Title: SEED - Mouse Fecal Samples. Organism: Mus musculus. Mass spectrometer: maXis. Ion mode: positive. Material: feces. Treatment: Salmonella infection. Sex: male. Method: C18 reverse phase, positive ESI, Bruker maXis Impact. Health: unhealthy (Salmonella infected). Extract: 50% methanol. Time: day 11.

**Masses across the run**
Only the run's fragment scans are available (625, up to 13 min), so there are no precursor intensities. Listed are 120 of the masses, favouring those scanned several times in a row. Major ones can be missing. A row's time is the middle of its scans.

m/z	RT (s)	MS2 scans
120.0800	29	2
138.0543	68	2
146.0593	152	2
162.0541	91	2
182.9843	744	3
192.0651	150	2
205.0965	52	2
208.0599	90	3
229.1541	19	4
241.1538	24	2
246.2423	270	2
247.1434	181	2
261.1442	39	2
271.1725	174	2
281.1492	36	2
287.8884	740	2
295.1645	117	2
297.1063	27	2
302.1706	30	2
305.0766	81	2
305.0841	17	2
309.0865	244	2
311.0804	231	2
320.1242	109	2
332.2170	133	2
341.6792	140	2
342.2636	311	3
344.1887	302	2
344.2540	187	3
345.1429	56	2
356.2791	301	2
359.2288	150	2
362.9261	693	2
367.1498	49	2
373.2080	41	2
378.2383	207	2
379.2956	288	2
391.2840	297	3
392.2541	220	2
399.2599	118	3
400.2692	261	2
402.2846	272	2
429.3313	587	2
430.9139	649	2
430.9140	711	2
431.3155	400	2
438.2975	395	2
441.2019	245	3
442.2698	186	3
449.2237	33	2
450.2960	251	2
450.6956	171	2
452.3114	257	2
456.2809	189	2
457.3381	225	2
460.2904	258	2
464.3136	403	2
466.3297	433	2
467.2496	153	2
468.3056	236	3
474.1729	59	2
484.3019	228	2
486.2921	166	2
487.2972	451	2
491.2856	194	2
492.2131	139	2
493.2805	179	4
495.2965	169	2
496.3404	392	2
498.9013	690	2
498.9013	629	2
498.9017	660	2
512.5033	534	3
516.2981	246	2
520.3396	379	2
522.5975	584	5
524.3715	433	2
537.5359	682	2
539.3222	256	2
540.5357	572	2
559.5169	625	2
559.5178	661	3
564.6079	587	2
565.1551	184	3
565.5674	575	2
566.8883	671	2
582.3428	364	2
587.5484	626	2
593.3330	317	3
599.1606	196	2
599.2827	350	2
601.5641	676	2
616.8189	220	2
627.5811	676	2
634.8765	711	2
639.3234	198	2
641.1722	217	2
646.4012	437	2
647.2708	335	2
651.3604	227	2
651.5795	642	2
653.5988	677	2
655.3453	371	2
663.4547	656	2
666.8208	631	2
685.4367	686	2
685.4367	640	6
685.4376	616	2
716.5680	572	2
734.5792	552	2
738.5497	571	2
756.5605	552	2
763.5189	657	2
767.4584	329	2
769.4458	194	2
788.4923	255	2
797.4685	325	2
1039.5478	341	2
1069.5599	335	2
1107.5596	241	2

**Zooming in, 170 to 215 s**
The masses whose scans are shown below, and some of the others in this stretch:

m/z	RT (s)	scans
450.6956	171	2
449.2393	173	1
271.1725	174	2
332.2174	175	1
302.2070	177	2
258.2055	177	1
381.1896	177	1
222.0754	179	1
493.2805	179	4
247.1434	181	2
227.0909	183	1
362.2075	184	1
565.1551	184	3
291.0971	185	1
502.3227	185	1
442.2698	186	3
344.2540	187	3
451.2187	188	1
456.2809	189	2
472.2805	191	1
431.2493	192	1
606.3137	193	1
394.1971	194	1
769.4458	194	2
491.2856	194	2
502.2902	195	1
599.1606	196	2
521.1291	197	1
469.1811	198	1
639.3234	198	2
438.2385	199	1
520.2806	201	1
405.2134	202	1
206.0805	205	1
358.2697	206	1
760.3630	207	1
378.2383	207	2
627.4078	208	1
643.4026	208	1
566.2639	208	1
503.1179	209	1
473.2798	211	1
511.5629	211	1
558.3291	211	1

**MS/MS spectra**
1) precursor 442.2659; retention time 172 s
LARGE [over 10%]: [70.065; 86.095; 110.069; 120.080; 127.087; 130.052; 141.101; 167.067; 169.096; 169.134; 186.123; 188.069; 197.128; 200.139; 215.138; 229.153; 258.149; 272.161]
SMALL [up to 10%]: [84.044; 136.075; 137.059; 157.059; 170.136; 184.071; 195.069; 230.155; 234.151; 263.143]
C20H36N5O6+; most likely C20H35N5O6 as [M+H]+. No structure assigned. (p = 0.87).
Ranked candidates for C20H35N5O6 [M+H]+: 7% CCC(C)C(NC(=O)C1CCCN1C(=O)C(NC(=O)C(N)CC(N)=O)C(C)C)C(=O)O (in silico); 5% CC(C)CC(NC(=O)C1CCCN1C(=O)C(NC(=O)C(N)CC(N)=O)C(C)C)C(=O)O (in silico); 88% something else
Assigned peaks: 229.153 = C11H21N2O3+; 215.138 = C10H19N2O3+; 200.139 = C9H18N3O2+; 197.128 = C10H17N2O2+; 188.069 = C11H10NO2+; 186.123 = C8H16N3O2+; 184.071 = C7H10N3O3+; 169.096 = C8H13N2O2+; 167.067 = C7H9N3O2+•; 141.101 = C7H13N2O+; 137.059 = C8H9O2+; 136.075 = C8H10NO+; 130.052 = C8H6N2+•; 127.087 = C6H11N2O+; 120.080 = C8H10N+; 84.044 = C4H6NO+; 70.065 = C4H8N+

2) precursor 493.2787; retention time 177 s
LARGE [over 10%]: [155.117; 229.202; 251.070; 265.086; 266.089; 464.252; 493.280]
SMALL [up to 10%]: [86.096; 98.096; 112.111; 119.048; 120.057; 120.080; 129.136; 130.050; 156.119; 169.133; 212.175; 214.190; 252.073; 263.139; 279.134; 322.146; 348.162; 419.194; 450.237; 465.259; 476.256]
Tentatively O=C1C2c3cc(ccc3OC2c2ccc(O)cc2)C2CC(O)=NCCCN1CCCCNCCCN2 or a related isomer (C28H36N4O4, [M+H]+). (p = 0.51).
Ranked candidates for C28H36N4O4 [M+H]+: 35% O=C1C2c3cc(ccc3OC2c2ccc(O)cc2)C2CC(O)=NCCCN1CCCCNCCCN2; 12% O=C1CC2NCCCNCCCCN(CCCN1)C(=O)C=Cc1ccc(O)c(c1)Oc1ccc2cc1; 11% O=C1CC2NCCCNCCCCN(CCCN1)C(=O)C1c3c(cccc32)OC1c1ccc(O)cc1; 6% O=C1CC2NCCCCNCCCN(CCCN1)C(=O)C1c3cc2ccc3OC1c1ccc(O)cc1; 36% something else
Assigned peaks: 493.280 = C28H37N4O4+ precursor; 464.252 = C27H34N3O4+ (CH3N lost); 450.237 = C26H32N3O4+ (C2H5N lost); 419.194 = C25H27N2O4+ (C3H10N2 lost); 279.134 = C14H19N2O4+; 265.086 = C17H13O3+; 251.070 = C16H11O3+; 214.190 = C11H24N3O+; 212.175 = C11H22N3O+; 169.133 = C9H17N2O+; 155.117 = C8H15N2O+; 120.080 = C8H10N+; 119.048 = C8H7O+; 112.111 = C7H14N+; 98.096 = C6H12N+; 86.096 = C5H12N+

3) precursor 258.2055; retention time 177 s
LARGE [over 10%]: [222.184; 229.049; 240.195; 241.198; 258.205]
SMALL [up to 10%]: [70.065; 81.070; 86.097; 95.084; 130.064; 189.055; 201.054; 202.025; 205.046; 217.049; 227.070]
C14H28NO3+; most likely C14H27NO3 as [M+H]+. No structure assigned. (p = 0.90).
Ranked candidates for C14H27NO3 [M+H]+: 20% CC1NC(CCCCCCCC(=O)O)CCC1O; 80% something else
Assigned peaks: 258.205 = C14H28NO3+ precursor; 240.195 = C14H26NO2+ (H2O lost); 222.184 = C14H24NO+ (2 H2O lost); 95.084 = C7H11+; 86.097 = C5H12N+; 81.070 = C6H9+; 70.065 = C4H8N+

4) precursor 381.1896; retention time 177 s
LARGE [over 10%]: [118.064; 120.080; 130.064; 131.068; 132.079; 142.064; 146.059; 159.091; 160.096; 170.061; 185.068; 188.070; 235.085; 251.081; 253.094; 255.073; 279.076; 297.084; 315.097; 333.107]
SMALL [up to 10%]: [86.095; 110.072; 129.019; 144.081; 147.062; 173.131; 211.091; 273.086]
Low-mass fragments fit 173.131 C13H17+, 159.091 C10H11N2+, 144.081 C10H10N+, 142.064 C10H8N+, 132.079 C9H10N+, 130.064 C9H8N+, 120.080 C8H10N+, 118.064 C8H8N+.

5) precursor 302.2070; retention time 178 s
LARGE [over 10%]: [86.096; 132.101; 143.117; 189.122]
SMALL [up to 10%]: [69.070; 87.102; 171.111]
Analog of Leucylvaline (CC(C)CC(N)C(=O)NC(C(=O)O)C(C)C); mass difference +71.0371, +C3H5NO. Ion C14H28N3O4+, neutral C14H27N3O4. The formula is firmer than the structure.
Assigned peaks: 189.122 = C8H17N2O3+; 143.117 = C7H15N2O+; 132.101 = C6H14NO2+; 86.096 = C5H12N+; 69.070 = C5H9+

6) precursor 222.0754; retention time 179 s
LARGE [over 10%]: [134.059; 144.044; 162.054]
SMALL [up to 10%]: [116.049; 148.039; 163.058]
C11H12NO4+; most likely C11H11NO4 as [M+H]+. No structure assigned. (p = 0.99). Class: Indoles and derivatives.
Ranked candidates for C11H11NO4 [M+H]+: 11% Methyl 5-hydroxyoxindole-3-acetate, COC(=O)CC1C(=O)Nc2ccc(O)cc21; 5% 3,5-dihydroxy-3-(2-oxopropyl)-1H-indol-2-one, CC(=O)CC1(O)C(=O)Nc2ccc(O)cc21; 84% something else
Assigned peaks: 162.054 = C9H8NO2+ (C2H4O2 lost); 148.039 = C8H6NO2+ (C3H6O2 lost); 144.044 = C9H6NO+ (C2H6O3 lost); 134.059 = C8H8NO+ (C3H4O3 lost); 116.049 = C8H6N+

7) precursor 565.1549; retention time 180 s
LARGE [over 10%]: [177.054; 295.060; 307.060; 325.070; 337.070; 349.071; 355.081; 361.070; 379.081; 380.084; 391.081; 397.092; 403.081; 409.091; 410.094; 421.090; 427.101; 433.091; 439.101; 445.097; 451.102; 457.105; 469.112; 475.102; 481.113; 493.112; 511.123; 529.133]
Composition C26H29O14+; not identified further. (p = 1.00). Class: Flavonoids.
Assigned peaks: 529.133 = C26H25O12+ (2 H2O lost); 511.123 = C26H23O11+ (3 H2O lost); 493.112 = C26H21O10+; 481.113 = C25H21O10+; 475.102 = C26H19O9+; 469.112 = C24H21O10+; 451.102 = C24H19O9+; 445.097 = C18H21O13+; 439.101 = C23H19O9+; 433.091 = C24H17O8+; 427.101 = C22H19O9+; 421.090 = C23H17O8+; 403.081 = C23H15O7+; 397.092 = C21H17O8+; 355.081 = C19H15O7+; 337.070 = C19H13O6+; 325.070 = C18H13O6+; 307.060 = C18H11O5+; 295.060 = C17H11O5+; 177.054 = C10H9O3+

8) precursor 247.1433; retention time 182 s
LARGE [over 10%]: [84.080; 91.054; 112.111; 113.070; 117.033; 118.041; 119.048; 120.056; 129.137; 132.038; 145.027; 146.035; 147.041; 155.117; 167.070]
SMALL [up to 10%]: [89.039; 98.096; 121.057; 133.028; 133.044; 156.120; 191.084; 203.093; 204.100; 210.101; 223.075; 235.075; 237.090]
Tentative formulas, best first: C14H19N2O2+, score 0.59. Assuming C14H19N2O2+: assigned ions: 204.100 C12H14NO2+, 155.117 C8H15N2O+, 145.027 C9H5O2+, 133.028 C8H5O2+, 119.048 C8H7O+, 117.033 C8H5O+, 113.070 C5H9N2O+, 112.111 C7H14N+, 98.096 C6H12N+, 91.054 C7H7+, 89.039 C7H5+, 84.080 C5H10N+.

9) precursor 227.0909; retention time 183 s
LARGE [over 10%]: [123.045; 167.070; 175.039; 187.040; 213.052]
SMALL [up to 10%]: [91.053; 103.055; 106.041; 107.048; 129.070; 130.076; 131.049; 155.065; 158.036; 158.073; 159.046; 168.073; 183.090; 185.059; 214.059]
Ion formula probably C11H15O5+. (p = 0.76).
Assigned peaks: 175.039 = C10H7O3+; 167.070 = C9H11O3+ (C2H4O2 lost); 131.049 = C9H7O+; 129.070 = C10H9+; 107.048 = C7H7O+; 91.053 = C7H7+

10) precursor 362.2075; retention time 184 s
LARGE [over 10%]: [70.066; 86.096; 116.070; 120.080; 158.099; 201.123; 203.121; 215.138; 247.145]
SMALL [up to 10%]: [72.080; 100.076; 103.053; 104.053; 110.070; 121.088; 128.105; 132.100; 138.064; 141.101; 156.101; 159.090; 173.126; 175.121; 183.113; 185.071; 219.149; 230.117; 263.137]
C19H28N3O4+; most likely C19H27N3O4 as [M+H]+. No structure assigned. This scan alone may not settle the call. (p = 0.74).
Ranked candidates for C19H27N3O4 [M+H]+: 18% Phe-Pro-Val, CC(C)C(NC(=O)C1CCCN1C(=O)C(N)Cc1ccccc1)C(=O)O; 7% Phe-Val-Pro, CC(C)C(NC(=O)C(N)Cc1ccccc1)C(=O)N1CCCC1C(=O)O; 75% something else
Assigned peaks: 263.137 = C14H19N2O3+ (C5H9NO lost); 230.117 = C14H16NO2+; 219.149 = C13H19N2O+; 215.138 = C10H19N2O3+; 201.123 = C9H17N2O3+; 185.071 = C11H9N2O+; 183.113 = C9H15N2O2+; 175.121 = C11H15N2+; 159.090 = C10H11N2+; 156.101 = C8H14NO2+; 141.101 = C7H13N2O+; 132.100 = C6H14NO2+; 120.080 = C8H10N+; 116.070 = C5H10NO2+; 103.053 = C8H7+; 100.076 = C5H10NO+; 86.096 = C5H12N+; 72.080 = C4H10N+; 70.066 = C4H8N+

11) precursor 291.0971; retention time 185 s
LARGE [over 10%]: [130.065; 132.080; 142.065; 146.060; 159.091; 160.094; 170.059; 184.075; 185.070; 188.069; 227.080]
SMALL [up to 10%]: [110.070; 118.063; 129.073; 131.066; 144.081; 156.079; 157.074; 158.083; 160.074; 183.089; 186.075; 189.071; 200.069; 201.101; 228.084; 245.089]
Tentatively Malonyltryptophan, O=C(O)CC(=O)NC(Cc1c[nH]c2ccccc12)C(=O)O (C14H14N2O5, [M+H]+). (p = 0.66). Class: Carboxylic acids and derivatives.
Ranked candidates for C14H14N2O5 [M+H]+: 66% Malonyltryptophan, O=C(O)CC(=O)NC(Cc1c[nH]c2ccccc12)C(=O)O; 34% something else
Assigned peaks: 227.080 = C13H11N2O2+ (CH2O2 + H2O lost); 201.101 = C12H13N2O+ (C2H2O4 lost); 200.069 = C12H10NO2+ (C2H5NO3 lost); 188.069 = C11H10NO2+; 185.070 = C11H9N2O+; 184.075 = C12H10NO+; 170.059 = C11H8NO+; 159.091 = C10H11N2+; 156.079 = C11H10N+; 146.060 = C9H8NO+; 144.081 = C10H10N+; 142.065 = C10H8N+; 132.080 = C9H10N+; 130.065 = C9H8N+

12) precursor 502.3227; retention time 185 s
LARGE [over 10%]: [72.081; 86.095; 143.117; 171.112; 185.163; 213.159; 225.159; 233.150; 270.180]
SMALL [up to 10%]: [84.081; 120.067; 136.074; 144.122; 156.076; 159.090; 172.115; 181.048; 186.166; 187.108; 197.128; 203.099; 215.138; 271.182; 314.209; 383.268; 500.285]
C23H44N5O7+; most likely C23H43N5O7 as [M+H]+. No structure assigned. (p = 0.72).
Assigned peaks: 314.209 = C20H28NO2+; 270.180 = C13H24N3O3+; 233.150 = C13H19N3O+•; 225.159 = C12H21N2O2+; 215.138 = C10H19N2O3+; 213.159 = C11H21N2O2+; 197.128 = C10H17N2O2+; 187.108 = C8H15N2O3+; 185.163 = C10H21N2O+; 181.048 = C9H9O4+; 171.112 = C8H15N2O2+; 156.076 = C6H10N3O2+; 143.117 = C7H15N2O+; 136.074 = C8H10NO+; 86.095 = C5H12N+; 84.081 = C5H10N+; 72.081 = C4H10N+

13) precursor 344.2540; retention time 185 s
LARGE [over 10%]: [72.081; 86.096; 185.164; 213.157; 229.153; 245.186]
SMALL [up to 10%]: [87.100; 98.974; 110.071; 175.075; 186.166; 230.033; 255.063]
C17H34N3O4+; most likely C17H33N3O4 as [M+H]+. No structure assigned. (p = 0.95). Class: Polypeptides.
Ranked candidates for C17H33N3O4 [M+H]+: 6% Val-Ile-Ile, CCC(C)C(NC(=O)C(NC(=O)C(N)C(C)C)C(C)CC)C(=O)O; 4% Val-Ile-Leu, CCC(C)C(NC(=O)C(N)C(C)C)C(=O)NC(CC(C)C)C(=O)O; 3% Val-Leu-Ile, CCC(C)C(NC(=O)C(CC(C)C)NC(=O)C(N)C(C)C)C(=O)O; 87% something else
Assigned peaks: 245.186 = C12H25N2O3+ (C5H9NO lost); 229.153 = C11H21N2O3+; 213.157 = C11H21N2O2+; 185.164 = C10H21N2O+; 175.075 = C11H11O2+; 110.071 = C5H8N3+; 86.096 = C5H12N+; 72.081 = C4H10N+

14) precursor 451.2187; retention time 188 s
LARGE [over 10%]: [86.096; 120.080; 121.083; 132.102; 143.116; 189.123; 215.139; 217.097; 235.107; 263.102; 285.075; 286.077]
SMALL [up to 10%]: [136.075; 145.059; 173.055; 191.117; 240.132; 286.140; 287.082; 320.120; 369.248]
C21H31N4O7+; most likely C21H30N4O7 as [M+H]+. No structure assigned. (p = 0.99). Class: Polypeptides.
Ranked candidates for C21H30N4O7 [M+H]+: 15% CC(C)CC(NC(=O)CNC(=O)C(CC(=O)O)NC(=O)C(N)Cc1ccccc1)C(=O)O (in silico); 6% CCC(C)C(NC(=O)CNC(=O)C(CC(=O)O)NC(=O)C(N)Cc1ccccc1)C(=O)O (in silico); 79% something else
Assigned peaks: 286.077 = C11H14N2O7+•; 263.102 = C13H15N2O4+; 240.132 = C11H18N3O3+; 235.107 = C12H15N2O3+; 217.097 = C12H13N2O2+; 215.139 = C10H19N2O3+; 191.117 = C11H15N2O+; 189.123 = C8H17N2O3+; 173.055 = C6H9N2O4+; 145.059 = C5H9N2O3+; 143.116 = C7H15N2O+; 136.075 = C8H10NO+; 132.102 = C6H14NO2+; 120.080 = C8H10N+; 86.096 = C5H12N+

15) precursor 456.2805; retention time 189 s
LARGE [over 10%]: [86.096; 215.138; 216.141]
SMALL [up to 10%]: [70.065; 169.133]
C21H38N5O6+; most likely C21H37N5O6 as [M+H]+. No structure assigned. (p = 0.94). Class: Polypeptides.
Ranked candidates for C21H37N5O6 [M+H]+: 5% CC(C)CC(N)C(=O)NC(CCC(N)=O)C(=O)N1CCCC1C(=O)NC(C(=O)O)C(C)C (in silico); 5% CCC(C)C(N)C(=O)NC(CCC(N)=O)C(=O)N1CCCC1C(=O)NC(C(=O)O)C(C)C (in silico); 90% something else
Assigned peaks: 215.138 = C10H19N2O3+; 169.133 = C9H17N2O+; 86.096 = C5H12N+; 70.065 = C4H8N+

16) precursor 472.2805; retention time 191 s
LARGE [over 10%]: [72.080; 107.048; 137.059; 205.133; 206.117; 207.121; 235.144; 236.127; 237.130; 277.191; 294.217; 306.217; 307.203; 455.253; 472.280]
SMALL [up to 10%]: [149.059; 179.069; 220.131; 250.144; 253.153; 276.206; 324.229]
C26H38N3O5+; most likely C26H37N3O5 as [M+H]+. No structure assigned. (p = 0.93). Class: Phenols.
Ranked candidates for C26H37N3O5 [M+H]+: 12% COc1cc(CCC(=O)NCCCN(CCCCN)C(=O)CCc2ccc(O)cc2)ccc1O (in silico); 5% COc1cc(CCC(=O)N(CCCCN)CCCNC(=O)CCc2ccc(O)cc2)ccc1O (in silico); 83% something else
Assigned peaks: 472.280 = C26H38N3O5+ precursor; 455.253 = C26H35N2O5+ (NH3 lost); 324.229 = C22H30NO+; 307.203 = C22H27O+; 306.217 = C17H28N3O2+; 294.217 = C16H28N3O2+; 277.191 = C16H25N2O2+; 276.206 = C16H26N3O+; 253.153 = C13H21N2O3+; 236.127 = C13H18NO3+; 235.144 = C13H19N2O2+; 220.131 = C13H18NO2+; 206.117 = C12H16NO2+; 205.133 = C12H17N2O+; 179.069 = C10H11O3+; 149.059 = C9H9O2+; 137.059 = C8H9O2+; 107.048 = C7H7O+; 72.080 = C4H10N+

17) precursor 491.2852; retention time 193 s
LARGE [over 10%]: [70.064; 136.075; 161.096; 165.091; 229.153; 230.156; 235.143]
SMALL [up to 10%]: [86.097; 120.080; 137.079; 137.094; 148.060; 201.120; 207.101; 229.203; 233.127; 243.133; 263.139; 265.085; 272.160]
Ion formula probably C25H39N4O6+. (p = 0.59).
Ranked candidates for C25H38N4O6 [M+H]+: 21% tyrosyl-l-valyl-l-prolyl-l-leucine, CC(C)CC(NC(=O)C1CCCN1C(=O)C(NC(=O)C(N)Cc1ccc(O)cc1)C(C)C)C(=O)O; 4% CCC(C)C(NC(=O)C1CCCN1C(=O)C(Cc1ccc(O)cc1)NC(=O)C(N)C(C)C)C(=O)O (in silico); 3% CCC(C)C(NC(=O)C1CCCN1C(=O)C(NC(=O)C(N)Cc1ccc(O)cc1)C(C)C)C(=O)O (in silico); 72% something else
Assigned peaks: 265.085 = C17H13O3+; 263.139 = C14H19N2O3+; 243.133 = C11H19N2O4+; 235.143 = C13H19N2O2+; 233.127 = C13H17N2O2+; 229.153 = C11H21N2O3+; 207.101 = C12H15O3+; 165.091 = C10H13O2+; 161.096 = C11H13O+; 148.060 = C5H10NO4+; 136.075 = C8H10NO+; 120.080 = C8H10N+; 86.097 = C5H12N+; 70.064 = C4H8N+

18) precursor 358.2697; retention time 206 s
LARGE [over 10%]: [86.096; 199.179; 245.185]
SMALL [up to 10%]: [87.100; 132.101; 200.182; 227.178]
C18H36N3O4+; most likely C18H35N3O4 as [M+H]+. No structure assigned. (p = 0.97).
Ranked candidates for C18H35N3O4 [M+H]+: 15% Leu-leu-leu, CC(C)CC(N)C(=O)NC(CC(C)C)C(=O)NC(CC(C)C)C(=O)O; 4% Ile-Ile-Ile, CCC(C)C(N)C(=O)NC(C(=O)NC(C(=O)O)C(C)CC)C(C)CC; 81% something else
Assigned peaks: 245.185 = C12H25N2O3+; 227.178 = C17H23+; 199.179 = C11H23N2O+; 132.101 = C6H14NO2+; 86.096 = C5H12N+

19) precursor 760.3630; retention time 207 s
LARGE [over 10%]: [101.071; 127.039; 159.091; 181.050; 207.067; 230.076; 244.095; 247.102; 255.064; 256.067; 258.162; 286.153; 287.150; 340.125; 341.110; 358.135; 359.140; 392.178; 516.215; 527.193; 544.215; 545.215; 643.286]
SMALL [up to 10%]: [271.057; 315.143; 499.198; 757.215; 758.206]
C34H50N9O11+; most likely C34H49N9O11 as [M+H]+. No structure assigned. (p = 0.83).
Ranked candidates for C34H49N9O11 [M+H]+: 20% CC(C)C(NC(=O)C(NC(=O)C(Cc1c[nH]c2ccccc12)NC(=O)C(CCC(N)=O)NC(=O)C(CC(=O)O)NC(=O)C(N)CC(N)=O)C(C)C)C(=O)O (in silico); 80% something else
Assigned peaks: 527.193 = C22H31N4O11+; 499.198 = C21H31N4O10+; 286.153 = C16H20N3O2+; 271.057 = C11H7N6O3+; 247.102 = C8H15N4O5+; 244.095 = C14H14NO3+; 159.091 = C10H11N2+; 127.039 = C6H7O3+; 101.071 = C4H9N2O+

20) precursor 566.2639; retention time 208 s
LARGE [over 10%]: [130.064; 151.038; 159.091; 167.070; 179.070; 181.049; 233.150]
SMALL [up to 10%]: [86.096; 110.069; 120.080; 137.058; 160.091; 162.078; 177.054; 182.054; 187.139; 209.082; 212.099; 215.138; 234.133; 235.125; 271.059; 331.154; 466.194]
Low-mass fragments fit 167.070 C9H11O3+, 159.091 C10H11N2+, 120.080 C8H10N+, 86.096 C5H12N+.

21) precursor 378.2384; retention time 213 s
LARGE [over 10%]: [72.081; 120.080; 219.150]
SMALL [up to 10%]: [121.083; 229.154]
C20H32N3O4+; most likely C20H31N3O4 as [M+H]+. No structure assigned. (p = 0.97).
Ranked candidates for C20H31N3O4 [M+H]+: 5% Phe-Val-Ile, CCC(C)C(NC(=O)C(NC(=O)C(N)Cc1ccccc1)C(C)C)C(=O)O; 5% Phe-Leu-Val, CC(C)CC(NC(=O)C(N)Cc1ccccc1)C(=O)NC(C(=O)O)C(C)C; 4% Phe-Ile-Val, CCC(C)C(NC(=O)C(N)Cc1ccccc1)C(=O)NC(C(=O)O)C(C)C; 86% something else
Assigned peaks: 229.154 = C11H21N2O3+; 120.080 = C8H10N+; 72.081 = C4H10N+

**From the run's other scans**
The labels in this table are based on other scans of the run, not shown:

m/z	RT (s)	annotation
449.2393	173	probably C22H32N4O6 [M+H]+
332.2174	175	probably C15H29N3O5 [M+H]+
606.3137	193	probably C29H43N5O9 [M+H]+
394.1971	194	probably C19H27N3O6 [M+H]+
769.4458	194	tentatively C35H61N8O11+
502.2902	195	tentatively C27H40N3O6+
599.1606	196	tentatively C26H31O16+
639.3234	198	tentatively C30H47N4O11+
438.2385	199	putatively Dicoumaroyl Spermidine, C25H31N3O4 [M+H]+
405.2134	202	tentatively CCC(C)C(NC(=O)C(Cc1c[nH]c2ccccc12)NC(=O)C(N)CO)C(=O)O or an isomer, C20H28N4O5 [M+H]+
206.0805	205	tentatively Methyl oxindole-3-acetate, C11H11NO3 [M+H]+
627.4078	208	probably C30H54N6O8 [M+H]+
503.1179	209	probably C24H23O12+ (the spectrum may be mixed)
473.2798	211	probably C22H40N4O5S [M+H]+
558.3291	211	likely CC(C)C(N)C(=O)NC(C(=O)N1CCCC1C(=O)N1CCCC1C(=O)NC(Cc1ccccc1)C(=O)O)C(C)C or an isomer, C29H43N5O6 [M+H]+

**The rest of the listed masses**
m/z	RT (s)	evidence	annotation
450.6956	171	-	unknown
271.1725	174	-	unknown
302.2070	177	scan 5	C14H28N3O4+
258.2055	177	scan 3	probably C14H27NO3 [M+H]+
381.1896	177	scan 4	unknown
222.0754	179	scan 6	probably C11H11NO4 [M+H]+
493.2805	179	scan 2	tentatively O=C1C2c3cc(ccc3OC2c2ccc(O)cc2)C2CC(O)=NCCCN1CCCCNCCCN2 or an isomer, C28H36N4O4 [M+H]+
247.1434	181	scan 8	unknown
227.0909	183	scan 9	tentatively C11H15O5+
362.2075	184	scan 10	probably C19H27N3O4 [M+H]+
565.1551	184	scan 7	C26H29O14+
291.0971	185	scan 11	tentatively Malonyltryptophan, C14H14N2O5 [M+H]+
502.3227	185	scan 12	probably C23H43N5O7 [M+H]+
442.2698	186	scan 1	probably C20H35N5O6 [M+H]+
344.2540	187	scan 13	probably C17H33N3O4 [M+H]+
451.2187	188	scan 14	probably C21H30N4O7 [M+H]+
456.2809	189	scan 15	probably C21H37N5O6 [M+H]+
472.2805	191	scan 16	probably C26H37N3O5 [M+H]+
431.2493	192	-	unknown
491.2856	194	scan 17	tentatively C25H39N4O6+
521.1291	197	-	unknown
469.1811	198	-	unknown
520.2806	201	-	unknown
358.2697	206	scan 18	probably C18H35N3O4 [M+H]+
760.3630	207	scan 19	probably C34H49N9O11 [M+H]+
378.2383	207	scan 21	probably C20H31N3O4 [M+H]+
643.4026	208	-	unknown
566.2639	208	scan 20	unknown
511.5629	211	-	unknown